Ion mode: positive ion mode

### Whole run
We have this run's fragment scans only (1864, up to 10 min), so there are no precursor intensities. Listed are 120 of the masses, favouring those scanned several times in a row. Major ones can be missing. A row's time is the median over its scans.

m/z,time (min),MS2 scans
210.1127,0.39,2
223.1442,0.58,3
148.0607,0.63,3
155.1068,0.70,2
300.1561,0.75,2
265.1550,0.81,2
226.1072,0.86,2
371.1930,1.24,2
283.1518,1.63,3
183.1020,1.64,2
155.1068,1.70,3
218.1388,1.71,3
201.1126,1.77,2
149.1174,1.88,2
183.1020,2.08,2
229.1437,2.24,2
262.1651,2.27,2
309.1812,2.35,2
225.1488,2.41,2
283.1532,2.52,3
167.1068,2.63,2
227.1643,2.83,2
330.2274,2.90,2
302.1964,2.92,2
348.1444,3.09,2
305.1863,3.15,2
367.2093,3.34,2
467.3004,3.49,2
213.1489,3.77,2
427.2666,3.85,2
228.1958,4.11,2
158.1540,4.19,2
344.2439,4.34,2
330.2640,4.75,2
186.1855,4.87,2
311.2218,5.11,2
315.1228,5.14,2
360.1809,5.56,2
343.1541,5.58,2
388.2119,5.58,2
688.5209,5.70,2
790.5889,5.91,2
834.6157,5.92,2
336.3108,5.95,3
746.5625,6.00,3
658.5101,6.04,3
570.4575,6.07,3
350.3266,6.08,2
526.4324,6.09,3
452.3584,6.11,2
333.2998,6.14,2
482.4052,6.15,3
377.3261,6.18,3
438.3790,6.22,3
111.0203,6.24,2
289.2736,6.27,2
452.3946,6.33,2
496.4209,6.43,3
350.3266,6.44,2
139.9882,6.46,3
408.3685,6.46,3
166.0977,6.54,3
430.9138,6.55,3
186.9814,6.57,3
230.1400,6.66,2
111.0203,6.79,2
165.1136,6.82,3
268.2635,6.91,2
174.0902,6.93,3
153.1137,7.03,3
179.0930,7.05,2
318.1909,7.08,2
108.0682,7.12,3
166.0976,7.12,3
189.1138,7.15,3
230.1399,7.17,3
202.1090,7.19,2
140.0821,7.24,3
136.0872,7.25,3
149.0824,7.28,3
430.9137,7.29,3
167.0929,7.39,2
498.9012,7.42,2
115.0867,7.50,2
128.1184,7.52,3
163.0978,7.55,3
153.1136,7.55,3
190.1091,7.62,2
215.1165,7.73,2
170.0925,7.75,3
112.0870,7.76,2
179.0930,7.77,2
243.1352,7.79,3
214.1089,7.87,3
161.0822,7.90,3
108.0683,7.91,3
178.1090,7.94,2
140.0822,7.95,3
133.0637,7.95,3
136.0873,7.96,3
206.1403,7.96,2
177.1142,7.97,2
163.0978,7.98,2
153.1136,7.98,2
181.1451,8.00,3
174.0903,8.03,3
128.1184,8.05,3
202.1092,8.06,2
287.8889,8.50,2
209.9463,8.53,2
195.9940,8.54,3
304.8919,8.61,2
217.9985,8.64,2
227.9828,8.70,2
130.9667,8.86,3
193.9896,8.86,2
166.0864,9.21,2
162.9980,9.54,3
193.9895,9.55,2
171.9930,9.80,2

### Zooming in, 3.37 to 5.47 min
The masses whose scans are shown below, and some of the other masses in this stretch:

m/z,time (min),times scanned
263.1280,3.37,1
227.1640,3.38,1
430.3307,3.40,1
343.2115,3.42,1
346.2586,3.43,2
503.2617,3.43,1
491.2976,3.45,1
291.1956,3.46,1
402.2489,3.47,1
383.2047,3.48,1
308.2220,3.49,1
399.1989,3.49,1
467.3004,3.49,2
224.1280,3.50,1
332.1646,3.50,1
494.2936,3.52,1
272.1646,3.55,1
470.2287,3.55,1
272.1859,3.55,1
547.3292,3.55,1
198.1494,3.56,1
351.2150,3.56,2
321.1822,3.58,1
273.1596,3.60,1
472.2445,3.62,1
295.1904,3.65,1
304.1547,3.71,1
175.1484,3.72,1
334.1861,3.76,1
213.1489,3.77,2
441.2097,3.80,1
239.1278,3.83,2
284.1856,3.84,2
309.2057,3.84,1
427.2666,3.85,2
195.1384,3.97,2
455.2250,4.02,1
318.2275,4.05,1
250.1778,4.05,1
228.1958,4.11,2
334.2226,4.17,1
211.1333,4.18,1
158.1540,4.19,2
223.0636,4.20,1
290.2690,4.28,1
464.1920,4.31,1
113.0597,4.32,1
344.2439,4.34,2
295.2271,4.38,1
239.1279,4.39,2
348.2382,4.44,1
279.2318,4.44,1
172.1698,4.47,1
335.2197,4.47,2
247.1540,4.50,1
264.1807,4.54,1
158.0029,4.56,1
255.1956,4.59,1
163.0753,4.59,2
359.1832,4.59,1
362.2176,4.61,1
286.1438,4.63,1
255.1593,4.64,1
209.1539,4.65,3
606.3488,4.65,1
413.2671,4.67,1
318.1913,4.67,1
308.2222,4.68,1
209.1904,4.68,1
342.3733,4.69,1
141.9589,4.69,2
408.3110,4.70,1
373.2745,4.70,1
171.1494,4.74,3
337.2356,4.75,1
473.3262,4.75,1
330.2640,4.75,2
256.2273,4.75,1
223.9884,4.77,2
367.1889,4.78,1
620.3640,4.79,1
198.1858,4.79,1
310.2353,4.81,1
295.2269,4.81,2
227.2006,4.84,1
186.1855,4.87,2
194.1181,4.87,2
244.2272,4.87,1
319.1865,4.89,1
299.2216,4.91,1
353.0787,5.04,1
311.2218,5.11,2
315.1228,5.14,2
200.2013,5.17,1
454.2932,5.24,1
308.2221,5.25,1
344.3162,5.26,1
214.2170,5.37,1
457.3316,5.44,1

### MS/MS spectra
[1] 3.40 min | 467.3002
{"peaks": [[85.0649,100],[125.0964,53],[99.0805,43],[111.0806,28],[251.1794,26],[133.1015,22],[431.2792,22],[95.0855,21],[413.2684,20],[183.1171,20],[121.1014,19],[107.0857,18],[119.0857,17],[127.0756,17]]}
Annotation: Best ion formula, uncertain: C26H43O7+. A better scan would help confirm this.
Peaks: 85.0649 = C5H9O+ | 95.0855 = C7H11+ | 99.0805 = C6H11O+ | 107.0857 = C8H11+ | 111.0806 = C7H11O+ | 119.0857 = C9H11+ | 121.1014 = C9H13+ | 125.0964 = C8H13O+ | 127.0756 = C7H11O2+ | 133.1015 = C10H13+ | 183.1171 = C14H15+ | 251.1794 = C19H23+ | 413.2684 = C26H37O4+ (loss of 3 H2O) | 431.2792 = C26H39O5+ (loss of 2 H2O)

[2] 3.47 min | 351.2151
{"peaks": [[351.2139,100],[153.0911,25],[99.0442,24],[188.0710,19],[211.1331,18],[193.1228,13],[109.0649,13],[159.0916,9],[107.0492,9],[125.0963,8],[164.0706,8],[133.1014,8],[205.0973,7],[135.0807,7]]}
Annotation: Ranked ion formulas (unconfirmed): C16H27N6O3+, score 0.40. Fragments with one fitting formula: 159.0916 C10H11N2+, 135.0807 C9H11O+, 133.1014 C10H13+, 125.0963 C8H13O+, 109.0649 C7H9O+, 107.0492 C7H7O+, 99.0442 C5H7O2+. Often a marker: 159.0916 (tryptophan immonium); isomers are possible.

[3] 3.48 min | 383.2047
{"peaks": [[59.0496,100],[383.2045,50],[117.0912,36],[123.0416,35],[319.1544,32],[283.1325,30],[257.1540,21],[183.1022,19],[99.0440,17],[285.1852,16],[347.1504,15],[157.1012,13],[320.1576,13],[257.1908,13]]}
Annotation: Best ion formula, uncertain: C18H32NaO7+. Another ion of the same compound would help confirm this.
Peaks: 59.0496 = C3H7O+ | 99.0440 = C5H7O2+ | 117.0912 = C6H13O2+ | 123.0416 = C5H8NaO2+ | 157.1012 = C12H13+ | 183.1022 = C10H15O3+ | 257.1540 = C17H21O2+ | 383.2045 = precursor

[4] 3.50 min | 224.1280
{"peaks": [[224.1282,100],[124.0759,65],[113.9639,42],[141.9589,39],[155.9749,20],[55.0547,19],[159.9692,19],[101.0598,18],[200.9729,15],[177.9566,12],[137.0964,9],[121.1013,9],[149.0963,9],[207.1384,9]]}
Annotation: Composition C12H18NO3+; not identified further. A better scan would help confirm this.
Peaks: 55.0547 = C4H7+ (loss of C8H11NO3) | 101.0598 = C5H9O2+ (loss of C7H9NO) | 121.1013 = C9H13+ (loss of C3H5NO3) | 124.0759 = C7H10NO+ (loss of C5H8O2) | 137.0964 = C9H13O+ (loss of C3H5NO2) | 149.0963 = C10H13O+ (loss of C2H5NO2) | 224.1282 = precursor

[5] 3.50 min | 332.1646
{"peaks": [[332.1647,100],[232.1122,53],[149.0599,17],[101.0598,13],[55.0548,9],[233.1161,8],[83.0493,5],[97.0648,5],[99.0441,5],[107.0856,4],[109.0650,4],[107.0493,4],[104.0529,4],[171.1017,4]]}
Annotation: Ion C22H22NO2+, likely [M]+ of C22H22NO2; structure open. A better scan would help confirm this.
Structure candidates for C22H22NO2 [M]+, most likely first: 5-(3,5-diphenylpyridin-1-ium-1-yl)pentanoic acid, O=C(O)CCCC[n+]1cc(-c2ccccc2)cc(-c2ccccc2)c1 (0.39) | O=C(O)CCCC[n+]1ccc(C=Cc2cccc3ccccc23)cc1 (in silico) (0.05) | not listed (0.56)
Peaks: 55.0548 = C4H7+ | 83.0493 = C5H7O+ | 97.0648 = C6H9O+ | 99.0441 = C5H7O2+ | 101.0598 = C5H9O2+ | 107.0493 = C7H7O+ | 107.0856 = C8H11+ | 109.0650 = C7H9O+ | 149.0599 = C9H9O2+ (loss of C13H13N) | 232.1122 = C17H14N+ (loss of C5H8O2) | 332.1647 = precursor

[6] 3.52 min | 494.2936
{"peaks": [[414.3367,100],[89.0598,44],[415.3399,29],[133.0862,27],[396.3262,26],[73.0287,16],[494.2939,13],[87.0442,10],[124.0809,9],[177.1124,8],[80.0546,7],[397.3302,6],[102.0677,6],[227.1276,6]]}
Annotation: Ion C27H44NO5S+, likely [M+H]+ of C27H43NO5S; structure open.
Peaks: 73.0287 = C3H5O2+ | 87.0442 = C4H7O2+ | 227.1276 = C12H19O4+ | 396.3262 = C27H42NO+ (loss of H2O4S) | 414.3367 = C27H44NO2+ (loss of SO3) | 494.2939 = precursor

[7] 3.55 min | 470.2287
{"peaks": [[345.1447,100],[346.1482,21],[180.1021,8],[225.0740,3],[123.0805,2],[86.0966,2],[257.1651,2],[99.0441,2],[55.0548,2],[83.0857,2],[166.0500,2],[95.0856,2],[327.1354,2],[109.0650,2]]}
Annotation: Ranked ion formulas (unconfirmed): C25H32N3O6+, score 0.43.

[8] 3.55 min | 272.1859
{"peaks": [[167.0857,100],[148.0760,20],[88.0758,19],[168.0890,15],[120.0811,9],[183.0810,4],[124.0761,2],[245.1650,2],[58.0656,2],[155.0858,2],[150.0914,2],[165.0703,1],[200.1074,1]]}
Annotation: Best ion formula, uncertain: C14H26NO4+. Some main peaks are unassigned, so the spectrum may be mixed.

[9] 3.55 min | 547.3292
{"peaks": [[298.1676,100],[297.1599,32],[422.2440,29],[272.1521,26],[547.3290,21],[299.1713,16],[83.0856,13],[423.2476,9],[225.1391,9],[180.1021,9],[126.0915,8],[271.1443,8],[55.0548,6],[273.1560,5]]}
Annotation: Best ion formula, uncertain: C32H43N4O4+. A better scan would help confirm this.
Peaks: 55.0548 = C4H7+ | 83.0856 = C6H11+ | 126.0915 = C7H12NO+ | 180.1021 = C10H14NO2+ | 225.1391 = C15H17N2+ | 271.1443 = C16H19N2O2+ | 272.1521 = C16H20N2O2+• | 297.1599 = C18H21N2O2+ | 298.1676 = C18H22N2O2+• | 422.2440 = C25H32N3O3+ (loss of C7H11NO) | 547.3290 = precursor

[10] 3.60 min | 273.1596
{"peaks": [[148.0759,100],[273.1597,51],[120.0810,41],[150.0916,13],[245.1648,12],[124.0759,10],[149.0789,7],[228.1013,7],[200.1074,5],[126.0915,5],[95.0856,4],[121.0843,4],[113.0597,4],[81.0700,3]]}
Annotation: Ranked ion formulas (unconfirmed): C16H21N2O2+, score 0.62. If right, neutral C16H20N2O2, [M+H]+. If C16H21N2O2+: assigned product ions: 245.1648 C15H21N2O+, 228.1013 C14H14NO2+, 200.1074 C13H14NO+, 150.0916 C9H12NO+, 148.0759 C9H10NO+, 126.0915 C7H12NO+, 124.0759 C7H10NO+, 120.0810 C8H10N+, 95.0856 C7H11+. Precursor loses CO to 245.1648.

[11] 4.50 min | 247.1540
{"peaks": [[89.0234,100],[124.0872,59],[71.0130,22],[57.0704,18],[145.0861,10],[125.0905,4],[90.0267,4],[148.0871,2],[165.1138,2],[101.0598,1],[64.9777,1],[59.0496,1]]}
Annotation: Tentatively dibutyl (s)-malate, CCCCOC(=O)CC(O)C(=O)OCCCC (C12H22O5, [M+H]+). Likely class: Hydroxy acids and derivatives.
Structure candidates for C12H22O5 [M+H]+, most likely first: dibutyl (s)-malate, CCCCOC(=O)CC(O)C(=O)OCCCC (0.67) | not listed (0.33)
Peaks: 57.0704 = C4H9+ (loss of C8H14O5) | 71.0130 = C3H3O2+ (loss of C9H20O3) | 89.0234 = C3H5O3+ (loss of C9H18O2) | 145.0861 = C7H13O3+ (loss of C5H10O2)

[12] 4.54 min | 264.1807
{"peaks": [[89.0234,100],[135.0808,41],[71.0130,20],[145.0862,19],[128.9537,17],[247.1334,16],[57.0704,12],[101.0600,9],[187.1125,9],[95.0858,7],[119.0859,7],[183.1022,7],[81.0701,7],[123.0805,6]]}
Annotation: Comes out with scan 11, and the two masses fit one molecule, C12H22O5, as [M+H]+ there and [M+NH4]+ here. Tentatively dibutyl (s)-malate, CCCCOC(=O)CC(O)C(=O)OCCCC (C12H22O5, [M+NH4]+).
Structure candidates for C12H22O5 [M+NH4]+, most likely first: dibutyl (s)-malate, CCCCOC(=O)CC(O)C(=O)OCCCC (0.67) | not listed (0.33)
Peaks: 57.0704 = C4H9+ | 71.0130 = C3H3O2+ | 81.0701 = C6H9+ | 89.0234 = C3H5O3+ (loss of C9H21NO2) | 95.0858 = C7H11+ | 101.0600 = C5H9O2+ (loss of C7H17NO3) | 119.0859 = C9H11+ | 123.0805 = C8H11O+ | 135.0808 = C9H11O+ | 145.0862 = C7H13O3+ (loss of C5H13NO2) | 183.1022 = C10H15O3+

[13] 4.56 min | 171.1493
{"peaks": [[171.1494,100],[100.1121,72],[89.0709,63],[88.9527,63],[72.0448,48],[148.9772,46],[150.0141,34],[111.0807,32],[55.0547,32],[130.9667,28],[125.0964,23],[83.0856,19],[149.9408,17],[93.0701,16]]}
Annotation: Ion C9H19N2O+, likely [M+H]+ of C9H18N2O; structure open.
Peaks: 55.0547 = C4H7+ (loss of C5H12N2O) | 72.0448 = C3H6NO+ (loss of C6H13N) | 83.0856 = C6H11+ (loss of C3H8N2O) | 89.0709 = C3H9N2O+ (loss of C6H10) | 93.0701 = C7H9+ | 100.1121 = C6H14N+ (loss of C3H5NO) | 111.0807 = C7H11O+ (loss of C2H8N2) | 125.0964 = C8H13O+ (loss of CH6N2) | 171.1494 = precursor

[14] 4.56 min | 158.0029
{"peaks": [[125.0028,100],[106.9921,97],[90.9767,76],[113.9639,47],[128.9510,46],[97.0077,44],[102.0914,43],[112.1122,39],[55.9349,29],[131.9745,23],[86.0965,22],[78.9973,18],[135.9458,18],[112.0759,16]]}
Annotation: Unknown.

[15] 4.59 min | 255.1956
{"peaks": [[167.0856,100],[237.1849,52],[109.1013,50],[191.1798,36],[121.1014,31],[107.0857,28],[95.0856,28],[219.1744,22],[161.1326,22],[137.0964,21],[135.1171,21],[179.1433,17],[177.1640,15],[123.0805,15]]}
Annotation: Composition C15H27O3+; not identified further.
Peaks: 95.0856 = C7H11+ (loss of C8H16O3) | 107.0857 = C8H11+ (loss of C7H16O3) | 109.1013 = C8H13+ (loss of C7H14O3) | 121.1014 = C9H13+ (loss of C6H14O3) | 123.0805 = C8H11O+ (loss of C7H16O2) | 135.1171 = C10H15+ (loss of C5H12O3) | 137.0964 = C9H13O+ (loss of C6H14O2) | 161.1326 = C12H17+ | 177.1640 = C13H21+ (loss of C2H6O3) | 179.1433 = C12H19O+ (loss of C3H8O2) | 191.1798 = C14H23+ (loss of CH2O2 + H2O) | 219.1744 = C15H23O+ (loss of 2 H2O) | 237.1849 = C15H25O2+ (loss of H2O)

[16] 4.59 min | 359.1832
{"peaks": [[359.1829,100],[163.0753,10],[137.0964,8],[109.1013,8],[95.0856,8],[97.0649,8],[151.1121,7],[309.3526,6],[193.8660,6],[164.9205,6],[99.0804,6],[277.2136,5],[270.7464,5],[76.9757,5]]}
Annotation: Best ion formula, uncertain: C19H28NaO5+.

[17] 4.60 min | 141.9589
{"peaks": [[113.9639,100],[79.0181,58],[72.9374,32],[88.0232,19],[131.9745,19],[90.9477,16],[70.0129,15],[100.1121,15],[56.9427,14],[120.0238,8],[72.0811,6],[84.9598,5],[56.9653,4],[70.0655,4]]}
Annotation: Probably not a sample metabolite as such: iron adduct ion, FeC3H4NO2+.

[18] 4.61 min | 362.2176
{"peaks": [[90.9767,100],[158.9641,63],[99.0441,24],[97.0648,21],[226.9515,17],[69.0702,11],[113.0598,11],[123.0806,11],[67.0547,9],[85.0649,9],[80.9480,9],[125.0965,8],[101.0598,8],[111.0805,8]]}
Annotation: Composition C17H32NO7+; not identified further. A better scan would help confirm this. Some main peaks are unassigned, so the spectrum may be mixed.

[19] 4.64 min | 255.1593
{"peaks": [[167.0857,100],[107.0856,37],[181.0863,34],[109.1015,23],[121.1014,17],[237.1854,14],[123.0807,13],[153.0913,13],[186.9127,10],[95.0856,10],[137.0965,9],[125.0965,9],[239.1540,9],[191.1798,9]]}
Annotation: Ion C14H23O4+, likely [M+H]+ of C14H22O4; structure open.
Peaks: 95.0856 = C7H11+ (loss of C7H12O4) | 107.0856 = C8H11+ (loss of C6H12O4) | 109.1015 = C8H13+ (loss of C6H10O4) | 121.1014 = C9H13+ (loss of C5H10O4) | 123.0807 = C8H11O+ (loss of C6H12O3) | 125.0965 = C8H13O+ (loss of C6H10O3) | 137.0965 = C9H13O+ (loss of C5H10O3) | 153.0913 = C9H13O2+ (loss of C5H10O2) | 167.0857 = C13H11+ | 181.0863 = C10H13O3+ (loss of C4H10O)

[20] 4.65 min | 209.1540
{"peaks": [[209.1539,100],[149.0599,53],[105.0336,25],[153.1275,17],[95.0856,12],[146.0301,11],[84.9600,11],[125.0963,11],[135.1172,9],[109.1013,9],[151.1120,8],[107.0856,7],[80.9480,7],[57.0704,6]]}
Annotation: Fragments with one fitting formula: 153.1275 C10H17O+, 151.1120 C10H15O+, 135.1172 C10H15+, 125.0963 C8H13O+, 109.1013 C8H13+, 107.0856 C8H11+, 95.0856 C7H11+, 57.0704 C4H9+.

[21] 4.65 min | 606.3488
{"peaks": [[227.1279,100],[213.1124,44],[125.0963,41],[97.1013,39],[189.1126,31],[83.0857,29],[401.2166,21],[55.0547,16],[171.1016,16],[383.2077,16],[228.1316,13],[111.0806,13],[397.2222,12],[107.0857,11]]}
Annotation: Best ion formula, uncertain: C29H52NO12+.
Peaks: 55.0547 = C4H7+ | 83.0857 = C6H11+ | 97.1013 = C7H13+ | 107.0857 = C8H11+ | 111.0806 = C7H11O+ | 125.0963 = C8H13O+ | 171.1016 = C9H15O3+ | 189.1126 = C9H17O4+ | 213.1124 = C11H17O4+ | 227.1279 = C12H19O4+ | 383.2077 = C20H31O7+ | 397.2222 = C21H33O7+ | 401.2166 = C20H33O8+

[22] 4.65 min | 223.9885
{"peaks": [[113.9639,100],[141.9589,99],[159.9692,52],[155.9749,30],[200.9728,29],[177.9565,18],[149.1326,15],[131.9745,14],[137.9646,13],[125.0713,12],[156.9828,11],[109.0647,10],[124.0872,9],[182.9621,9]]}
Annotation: Likely inorganic or metal-containing ion.

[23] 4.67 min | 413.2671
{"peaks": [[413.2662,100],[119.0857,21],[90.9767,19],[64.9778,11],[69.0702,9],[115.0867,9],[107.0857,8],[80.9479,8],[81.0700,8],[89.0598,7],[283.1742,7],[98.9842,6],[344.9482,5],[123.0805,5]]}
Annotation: Fragments with one fitting formula: 123.0805 C8H11O+, 119.0857 C9H11+, 115.0867 C5H11N2O+, 107.0857 C8H11+, 89.0598 C4H9O2+, 81.0700 C6H9+, 69.0702 C5H9+. Often a marker: 89.0598 (polyethylene glycol unit); isomers are possible.

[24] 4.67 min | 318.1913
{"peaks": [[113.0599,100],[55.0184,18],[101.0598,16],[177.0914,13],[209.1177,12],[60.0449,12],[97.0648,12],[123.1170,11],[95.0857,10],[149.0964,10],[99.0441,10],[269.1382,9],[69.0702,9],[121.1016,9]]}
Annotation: Best ion formula, uncertain: C15H28NO6+.
Peaks: 55.0184 = C3H3O+ | 60.0449 = C2H6NO+ | 69.0702 = C5H9+ | 95.0857 = C7H11+ | 97.0648 = C6H9O+ | 99.0441 = C5H7O2+ | 101.0598 = C5H9O2+ | 113.0599 = C6H9O2+ | 121.1016 = C9H13+ (loss of C6H15NO6) | 123.1170 = C9H15+ (loss of C6H13NO6) | 149.0964 = C10H13O+ | 209.1177 = C12H17O3+ | 269.1382 = C14H21O5+

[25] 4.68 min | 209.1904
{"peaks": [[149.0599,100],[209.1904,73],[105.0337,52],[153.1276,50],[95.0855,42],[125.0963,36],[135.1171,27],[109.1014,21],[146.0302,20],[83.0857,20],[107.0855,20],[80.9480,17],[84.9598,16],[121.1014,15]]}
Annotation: Precursor loses C4H8 to 153.1276. Fragments with one fitting formula: 153.1276 C10H17O+, 135.1171 C10H15+, 125.0963 C8H13O+, 121.1014 C9H13+, 109.1014 C8H13+, 107.0855 C8H11+, 95.0855 C7H11+, 83.0857 C6H11+.

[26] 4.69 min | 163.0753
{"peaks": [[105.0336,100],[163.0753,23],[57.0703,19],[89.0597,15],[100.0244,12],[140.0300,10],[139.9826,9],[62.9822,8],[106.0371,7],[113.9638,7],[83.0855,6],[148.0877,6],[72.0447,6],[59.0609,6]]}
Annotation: Ion C10H11O2+, likely [M+H]+ of C10H10O2; structure open.
Structure candidates for C10H10O2 [M+H]+, most likely first: 3-oxatricyclo[5.2.1.01,5]dec-8-en-2-ylidenemethanone, O=C=C1OCC2CC3C=CC12C3 (0.19) | Benzoylacetone, CC(=O)CC(=O)c1ccccc1 (0.13) | 3-methyl-2,4-benzodioxepine, CC1OC=c2ccccc2=CO1 (0.10) | Allyl benzoate, C=CCOC(=O)c1ccccc1 (0.09) | not listed (0.49)
Peaks: 105.0336 = C7H5O+ (loss of C3H6O) | 163.0753 = precursor

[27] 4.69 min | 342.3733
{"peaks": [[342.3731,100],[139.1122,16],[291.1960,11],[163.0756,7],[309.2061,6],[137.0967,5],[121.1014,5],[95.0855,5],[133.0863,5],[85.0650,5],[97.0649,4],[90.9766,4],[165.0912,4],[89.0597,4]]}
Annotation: Best ion formula, uncertain: C22H48NO+. This spectrum alone may not be enough to confirm it.

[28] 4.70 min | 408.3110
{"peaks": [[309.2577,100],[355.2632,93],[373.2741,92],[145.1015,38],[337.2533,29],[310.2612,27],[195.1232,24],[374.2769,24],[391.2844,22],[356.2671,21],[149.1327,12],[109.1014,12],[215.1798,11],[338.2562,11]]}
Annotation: Tentatively 12-Ketolithocholic acid, CC(CCC(=O)O)C1CCC2C3CCC4CC(O)CCC4(C)C3CC(=O)C12C (C24H38O4, [M+NH4]+). Likely class: Steroids and steroid derivatives.
Structure candidates for C24H38O4 [M+NH4]+, most likely first: 12-Ketolithocholic acid, CC(CCC(=O)O)C1CCC2C3CCC4CC(O)CCC4(C)C3CC(=O)C12C (0.57) | 7beta-Hydroxy-12-oxo-5beta-cholan-24-oic Acid, CC(CCC(=O)O)C1CCC2C3C(O)CC4CCCCC4(C)C3CC(=O)C12C (0.07) | 3a,7k-chenodeoxy-cholic-acid, CC(CCC(=O)O)C1CCC2C3C(=O)CC4CC(O)CCC4(C)C3CCC12C (0.06) | not listed (0.30)
Peaks: 109.1014 = C8H13+ | 145.1015 = C11H13+ | 149.1327 = C11H17+ | 215.1798 = C16H23+ (loss of C8H19NO4) | 309.2577 = C23H33+ | 337.2533 = C24H33O+ | 355.2632 = C24H35O2+ (loss of 2 H2O + NH3) | 373.2741 = C24H37O3+ (loss of H2O + NH3) | 391.2844 = C24H39O4+ (loss of NH3)

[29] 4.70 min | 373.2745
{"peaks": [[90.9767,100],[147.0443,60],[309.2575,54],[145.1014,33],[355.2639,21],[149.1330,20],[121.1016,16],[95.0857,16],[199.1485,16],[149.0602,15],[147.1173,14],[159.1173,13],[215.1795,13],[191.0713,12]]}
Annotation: Comes out with scan 28, and the two masses fit one molecule, C24H38O4, as [M+NH4]+ there and [M+H-H2O]+ here. So this ion is probably C24H37O3+.
Structure candidates, most likely first: CC(CCC(=O)O)C1CCC2C3CCC4CC=CCC4(C)C3CC(=O)C12C as [M+H]+ (in silico) (0.06) | 12-Ketolithocholic acid, CC(CCC(=O)O)C1CCC2C3CCC4CC(O)CCC4(C)C3CC(=O)C12C as [M+H-H2O]+ (0.04) | not listed (0.90)
Peaks: 95.0857 = C7H11+ | 121.1016 = C9H13+ | 145.1014 = C11H13+ | 147.0443 = C9H7O2+ | 147.1173 = C11H15+ | 149.0602 = C9H9O2+ | 149.1330 = C11H17+ | 159.1173 = C12H15+ | 191.0713 = C11H11O3+ (loss of C13H26) | 199.1485 = C15H19+ (loss of C9H18O3) | 215.1795 = C16H23+ (loss of C8H14O3) | 309.2575 = C23H33+ (loss of CH2O2 + H2O) | 355.2639 = C24H35O2+ (loss of H2O)

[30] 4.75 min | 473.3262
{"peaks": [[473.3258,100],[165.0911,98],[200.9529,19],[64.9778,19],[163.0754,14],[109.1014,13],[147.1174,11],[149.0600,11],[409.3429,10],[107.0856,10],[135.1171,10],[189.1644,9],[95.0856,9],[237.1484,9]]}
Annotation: Best ion formula, uncertain: C29H45O5+.
Peaks: 95.0856 = C7H11+ | 107.0856 = C8H11+ | 109.1014 = C8H13+ | 135.1171 = C10H15+ | 147.1174 = C11H15+ | 149.0600 = C9H9O2+ | 163.0754 = C10H11O2+ | 165.0911 = C10H13O2+ | 189.1644 = C14H21+ | 237.1484 = C14H21O3+ | 473.3258 = precursor

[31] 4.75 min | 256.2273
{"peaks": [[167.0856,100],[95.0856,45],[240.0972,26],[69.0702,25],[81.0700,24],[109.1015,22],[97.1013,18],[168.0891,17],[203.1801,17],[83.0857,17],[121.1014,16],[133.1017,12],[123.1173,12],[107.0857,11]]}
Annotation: Best ion formula, uncertain: C15H30NO2+. Another ion of the same compound would help confirm this.
Peaks: 69.0702 = C5H9+ (loss of C10H21NO2) | 81.0700 = C6H9+ (loss of C9H21NO2) | 83.0857 = C6H11+ (loss of C9H19NO2) | 95.0856 = C7H11+ (loss of C8H19NO2) | 97.1013 = C7H13+ (loss of C8H17NO2) | 107.0857 = C8H11+ | 109.1015 = C8H13+ (loss of C7H17NO2) | 121.1014 = C9H13+ | 123.1173 = C9H15+ (loss of C6H15NO2) | 133.1017 = C10H13+ | 203.1801 = C15H23+ (loss of 2 H2O + NH3)

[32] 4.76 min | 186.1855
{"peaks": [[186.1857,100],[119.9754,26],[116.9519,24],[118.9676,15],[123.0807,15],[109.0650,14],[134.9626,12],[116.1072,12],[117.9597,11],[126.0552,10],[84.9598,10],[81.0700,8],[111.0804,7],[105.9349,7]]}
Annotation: Best ion formula, uncertain: C11H24NO+.

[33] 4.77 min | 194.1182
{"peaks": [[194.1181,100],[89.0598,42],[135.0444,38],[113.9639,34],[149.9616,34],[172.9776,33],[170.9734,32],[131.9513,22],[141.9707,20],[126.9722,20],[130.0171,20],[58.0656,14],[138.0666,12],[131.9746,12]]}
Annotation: Best ion formula, uncertain: C11H16NO2+. A better scan would help confirm this. Some main peaks are unassigned, so the spectrum may be mixed.

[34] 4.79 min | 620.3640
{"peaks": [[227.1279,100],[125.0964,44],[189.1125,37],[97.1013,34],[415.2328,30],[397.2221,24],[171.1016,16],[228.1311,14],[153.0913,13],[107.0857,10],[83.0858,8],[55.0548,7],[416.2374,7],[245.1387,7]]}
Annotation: Best ion formula, uncertain: C30H54NO12+.
Peaks: 55.0548 = C4H7+ | 83.0858 = C6H11+ | 97.1013 = C7H13+ | 107.0857 = C8H11+ | 125.0964 = C8H13O+ | 153.0913 = C9H13O2+ | 171.1016 = C9H15O3+ | 189.1125 = C9H17O4+ | 227.1279 = C12H19O4+ | 245.1387 = C12H21O5+ | 397.2221 = C21H33O7+ | 415.2328 = C21H35O8+

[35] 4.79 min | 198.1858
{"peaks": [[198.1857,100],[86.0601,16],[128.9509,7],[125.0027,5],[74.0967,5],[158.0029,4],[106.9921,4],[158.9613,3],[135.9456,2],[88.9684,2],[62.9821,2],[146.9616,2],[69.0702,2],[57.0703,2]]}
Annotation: Composition C12H24NO+; not identified further. A better scan would help confirm this.

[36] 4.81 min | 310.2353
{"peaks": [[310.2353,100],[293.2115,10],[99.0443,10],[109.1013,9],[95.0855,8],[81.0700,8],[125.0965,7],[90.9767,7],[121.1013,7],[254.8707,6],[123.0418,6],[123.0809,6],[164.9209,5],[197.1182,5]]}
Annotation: Composition C16H33NNaO3+; not identified further. Another ion of the same compound would help confirm this.
Peaks: 81.0700 = C6H9+ | 95.0855 = C7H11+ | 99.0443 = C5H7O2+ | 109.1013 = C8H13+ | 121.1013 = C9H13+ | 123.0418 = C5H8NaO2+ (loss of C11H25NO) | 123.0809 = C8H11O+ | 125.0965 = C8H13O+ | 310.2353 = precursor

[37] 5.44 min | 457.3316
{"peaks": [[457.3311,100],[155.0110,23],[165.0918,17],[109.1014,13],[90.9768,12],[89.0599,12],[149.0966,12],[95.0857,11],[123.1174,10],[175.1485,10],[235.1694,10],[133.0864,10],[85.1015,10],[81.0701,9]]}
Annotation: Best ion formula, uncertain: C29H45O4+.
Structure candidates for C29H44O4 [M+H]+, most likely first: CC1CCCC2(C)CCC3(C)C(=CC(=O)C4C5(C)CCC(O)C(C)(C(=O)O)C5CCC43C)C12 (0.15) | CC1CCC2(C)CCC3(C)C(=CC(=O)C4C3CCC3C4(C)CCC(O)C3(C)C(=O)O)C2C1C (0.04) | not listed (0.81)
Peaks: 81.0701 = C6H9+ | 85.1015 = C6H13+ | 95.0857 = C7H11+ | 109.1014 = C8H13+ | 123.1174 = C9H15+ | 149.0966 = C10H13O+ | 165.0918 = C10H13O2+ | 175.1485 = C13H19+ | 235.1694 = C15H23O2+ | 457.3311 = precursor

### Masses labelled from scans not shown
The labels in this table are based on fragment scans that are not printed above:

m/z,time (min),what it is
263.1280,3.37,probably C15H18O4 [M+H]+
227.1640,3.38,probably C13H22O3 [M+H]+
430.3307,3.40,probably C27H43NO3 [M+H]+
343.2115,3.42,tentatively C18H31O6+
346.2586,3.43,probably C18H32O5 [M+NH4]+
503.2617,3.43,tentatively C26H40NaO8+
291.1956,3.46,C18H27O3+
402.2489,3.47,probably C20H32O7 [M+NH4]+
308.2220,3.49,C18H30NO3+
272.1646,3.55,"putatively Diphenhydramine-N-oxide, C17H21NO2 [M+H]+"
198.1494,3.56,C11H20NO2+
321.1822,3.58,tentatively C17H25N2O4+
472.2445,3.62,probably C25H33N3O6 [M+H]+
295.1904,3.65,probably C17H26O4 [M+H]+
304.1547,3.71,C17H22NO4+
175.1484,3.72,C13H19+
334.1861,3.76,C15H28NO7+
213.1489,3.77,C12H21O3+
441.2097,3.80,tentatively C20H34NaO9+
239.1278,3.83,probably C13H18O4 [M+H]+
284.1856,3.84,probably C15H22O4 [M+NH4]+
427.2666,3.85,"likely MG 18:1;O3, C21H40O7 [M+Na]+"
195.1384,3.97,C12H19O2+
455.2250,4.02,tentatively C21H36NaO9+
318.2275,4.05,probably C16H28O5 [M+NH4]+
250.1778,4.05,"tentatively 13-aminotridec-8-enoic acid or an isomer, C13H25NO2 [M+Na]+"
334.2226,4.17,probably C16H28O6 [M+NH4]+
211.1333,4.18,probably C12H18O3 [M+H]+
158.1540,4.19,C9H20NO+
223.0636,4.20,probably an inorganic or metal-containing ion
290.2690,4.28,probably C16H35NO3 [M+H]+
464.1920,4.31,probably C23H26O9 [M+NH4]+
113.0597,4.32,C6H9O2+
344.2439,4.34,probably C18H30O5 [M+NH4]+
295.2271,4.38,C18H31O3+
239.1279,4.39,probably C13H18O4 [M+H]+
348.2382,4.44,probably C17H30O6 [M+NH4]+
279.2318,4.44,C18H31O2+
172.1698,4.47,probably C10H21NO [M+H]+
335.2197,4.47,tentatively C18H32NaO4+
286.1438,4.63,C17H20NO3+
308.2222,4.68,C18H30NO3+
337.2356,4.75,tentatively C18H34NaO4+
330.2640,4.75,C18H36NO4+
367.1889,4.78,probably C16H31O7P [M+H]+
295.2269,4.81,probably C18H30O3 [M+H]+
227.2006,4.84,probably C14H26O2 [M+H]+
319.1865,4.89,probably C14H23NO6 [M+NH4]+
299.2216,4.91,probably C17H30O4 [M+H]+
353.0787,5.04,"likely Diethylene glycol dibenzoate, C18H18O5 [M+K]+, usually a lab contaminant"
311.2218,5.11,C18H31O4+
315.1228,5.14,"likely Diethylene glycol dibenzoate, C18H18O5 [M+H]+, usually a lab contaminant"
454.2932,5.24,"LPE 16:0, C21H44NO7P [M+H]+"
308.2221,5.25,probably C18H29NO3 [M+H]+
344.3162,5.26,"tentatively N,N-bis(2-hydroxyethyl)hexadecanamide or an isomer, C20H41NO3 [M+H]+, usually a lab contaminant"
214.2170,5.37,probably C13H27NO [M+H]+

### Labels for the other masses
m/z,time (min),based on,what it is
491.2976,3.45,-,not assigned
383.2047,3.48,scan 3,tentatively C18H32NaO7+
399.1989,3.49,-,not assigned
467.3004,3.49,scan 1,tentatively C26H43O7+
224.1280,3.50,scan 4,probably C12H18NO3+
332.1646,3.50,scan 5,probably C22H22NO2 [M]+
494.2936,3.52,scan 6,probably C27H43NO5S [M+H]+
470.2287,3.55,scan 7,not assigned
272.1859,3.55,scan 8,tentatively C14H26NO4+ (the spectrum may be mixed)
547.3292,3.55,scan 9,tentatively C32H43N4O4+
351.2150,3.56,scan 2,not assigned
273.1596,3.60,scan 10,not assigned
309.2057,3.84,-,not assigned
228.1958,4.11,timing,probably [M+H]+ of the molecule that gives 250.1778 (tentatively 13-aminotridec-8-enoic acid or an isomer)
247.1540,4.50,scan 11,"tentatively dibutyl (s)-malate, C12H22O5 [M+H]+, usually a lab contaminant"
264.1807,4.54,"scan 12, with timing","probably [M+NH4]+ of the molecule that gives 247.1540 (tentatively dibutyl (s)-malate), usually a lab contaminant"
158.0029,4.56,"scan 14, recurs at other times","not assigned (perhaps background, or a peak's tail)"
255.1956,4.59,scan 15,C15H27O3+
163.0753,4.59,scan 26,probably C10H10O2 [M+H]+
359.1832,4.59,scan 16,tentatively C19H28NaO5+
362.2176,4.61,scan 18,probably C17H32NO7+ (the spectrum may be mixed)
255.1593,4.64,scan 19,probably C14H22O4 [M+H]+
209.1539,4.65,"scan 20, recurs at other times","not assigned (perhaps background, or a peak's tail)"
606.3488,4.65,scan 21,tentatively C29H52NO12+
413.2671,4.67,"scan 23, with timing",probably [M+Na]+ of the molecule that gives 408.3110 (tentatively 12-Ketolithocholic acid)
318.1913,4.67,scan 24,tentatively C15H28NO6+
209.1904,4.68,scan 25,not assigned
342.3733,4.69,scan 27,tentatively C22H48NO+
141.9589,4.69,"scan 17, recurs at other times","probably an iron adduct ion (perhaps background, or a peak's tail)"
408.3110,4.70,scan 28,"tentatively 12-Ketolithocholic acid, C24H38O4 [M+NH4]+"
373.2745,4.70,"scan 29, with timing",probably [M+H-H2O]+ of the molecule that gives 408.3110 (tentatively 12-Ketolithocholic acid)
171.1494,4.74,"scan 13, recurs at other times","probably C9H18N2O [M+H]+ (perhaps background, or a peak's tail)"
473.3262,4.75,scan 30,tentatively C29H45O5+
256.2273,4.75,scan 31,tentatively C15H30NO2+
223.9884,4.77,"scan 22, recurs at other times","probably an inorganic or metal-containing ion (perhaps background, or a peak's tail)"
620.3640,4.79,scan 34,tentatively C30H54NO12+
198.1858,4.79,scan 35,probably C12H24NO+
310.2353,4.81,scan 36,probably C16H33NNaO3+
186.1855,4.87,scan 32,tentatively C11H24NO+
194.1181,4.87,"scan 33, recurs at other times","tentatively C11H16NO2+ (the spectrum may be mixed) (perhaps background, or a peak's tail)"
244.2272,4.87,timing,probably [M+NH4]+ of the molecule that gives 227.2006 (C14H26O2)
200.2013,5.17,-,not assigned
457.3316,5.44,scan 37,tentatively C29H45O4+

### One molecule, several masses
- At 4.05 min, 2 masses probably come from one molecule, tentatively 13-aminotridec-8-enoic acid or an isomer (C13H25NO2): 250.1778 [M+Na]+ and 228.1958 [M+H]+.
- At 4.50 min, 2 masses probably come from one molecule, tentatively dibutyl (s)-malate (C12H22O5), usually a lab contaminant: 247.1540 [M+H]+ and 264.1807 [M+NH4]+.
- At 4.70 min, 3 masses probably come from one molecule, tentatively 12-Ketolithocholic acid (C24H38O4): 408.3110 [M+NH4]+, 413.2671 [M+Na]+ and 373.2745 [M+H-H2O]+.
- At 4.84 min, 2 masses probably come from one molecule, C14H26O2: 227.2006 [M+H]+ and 244.2272 [M+NH4]+.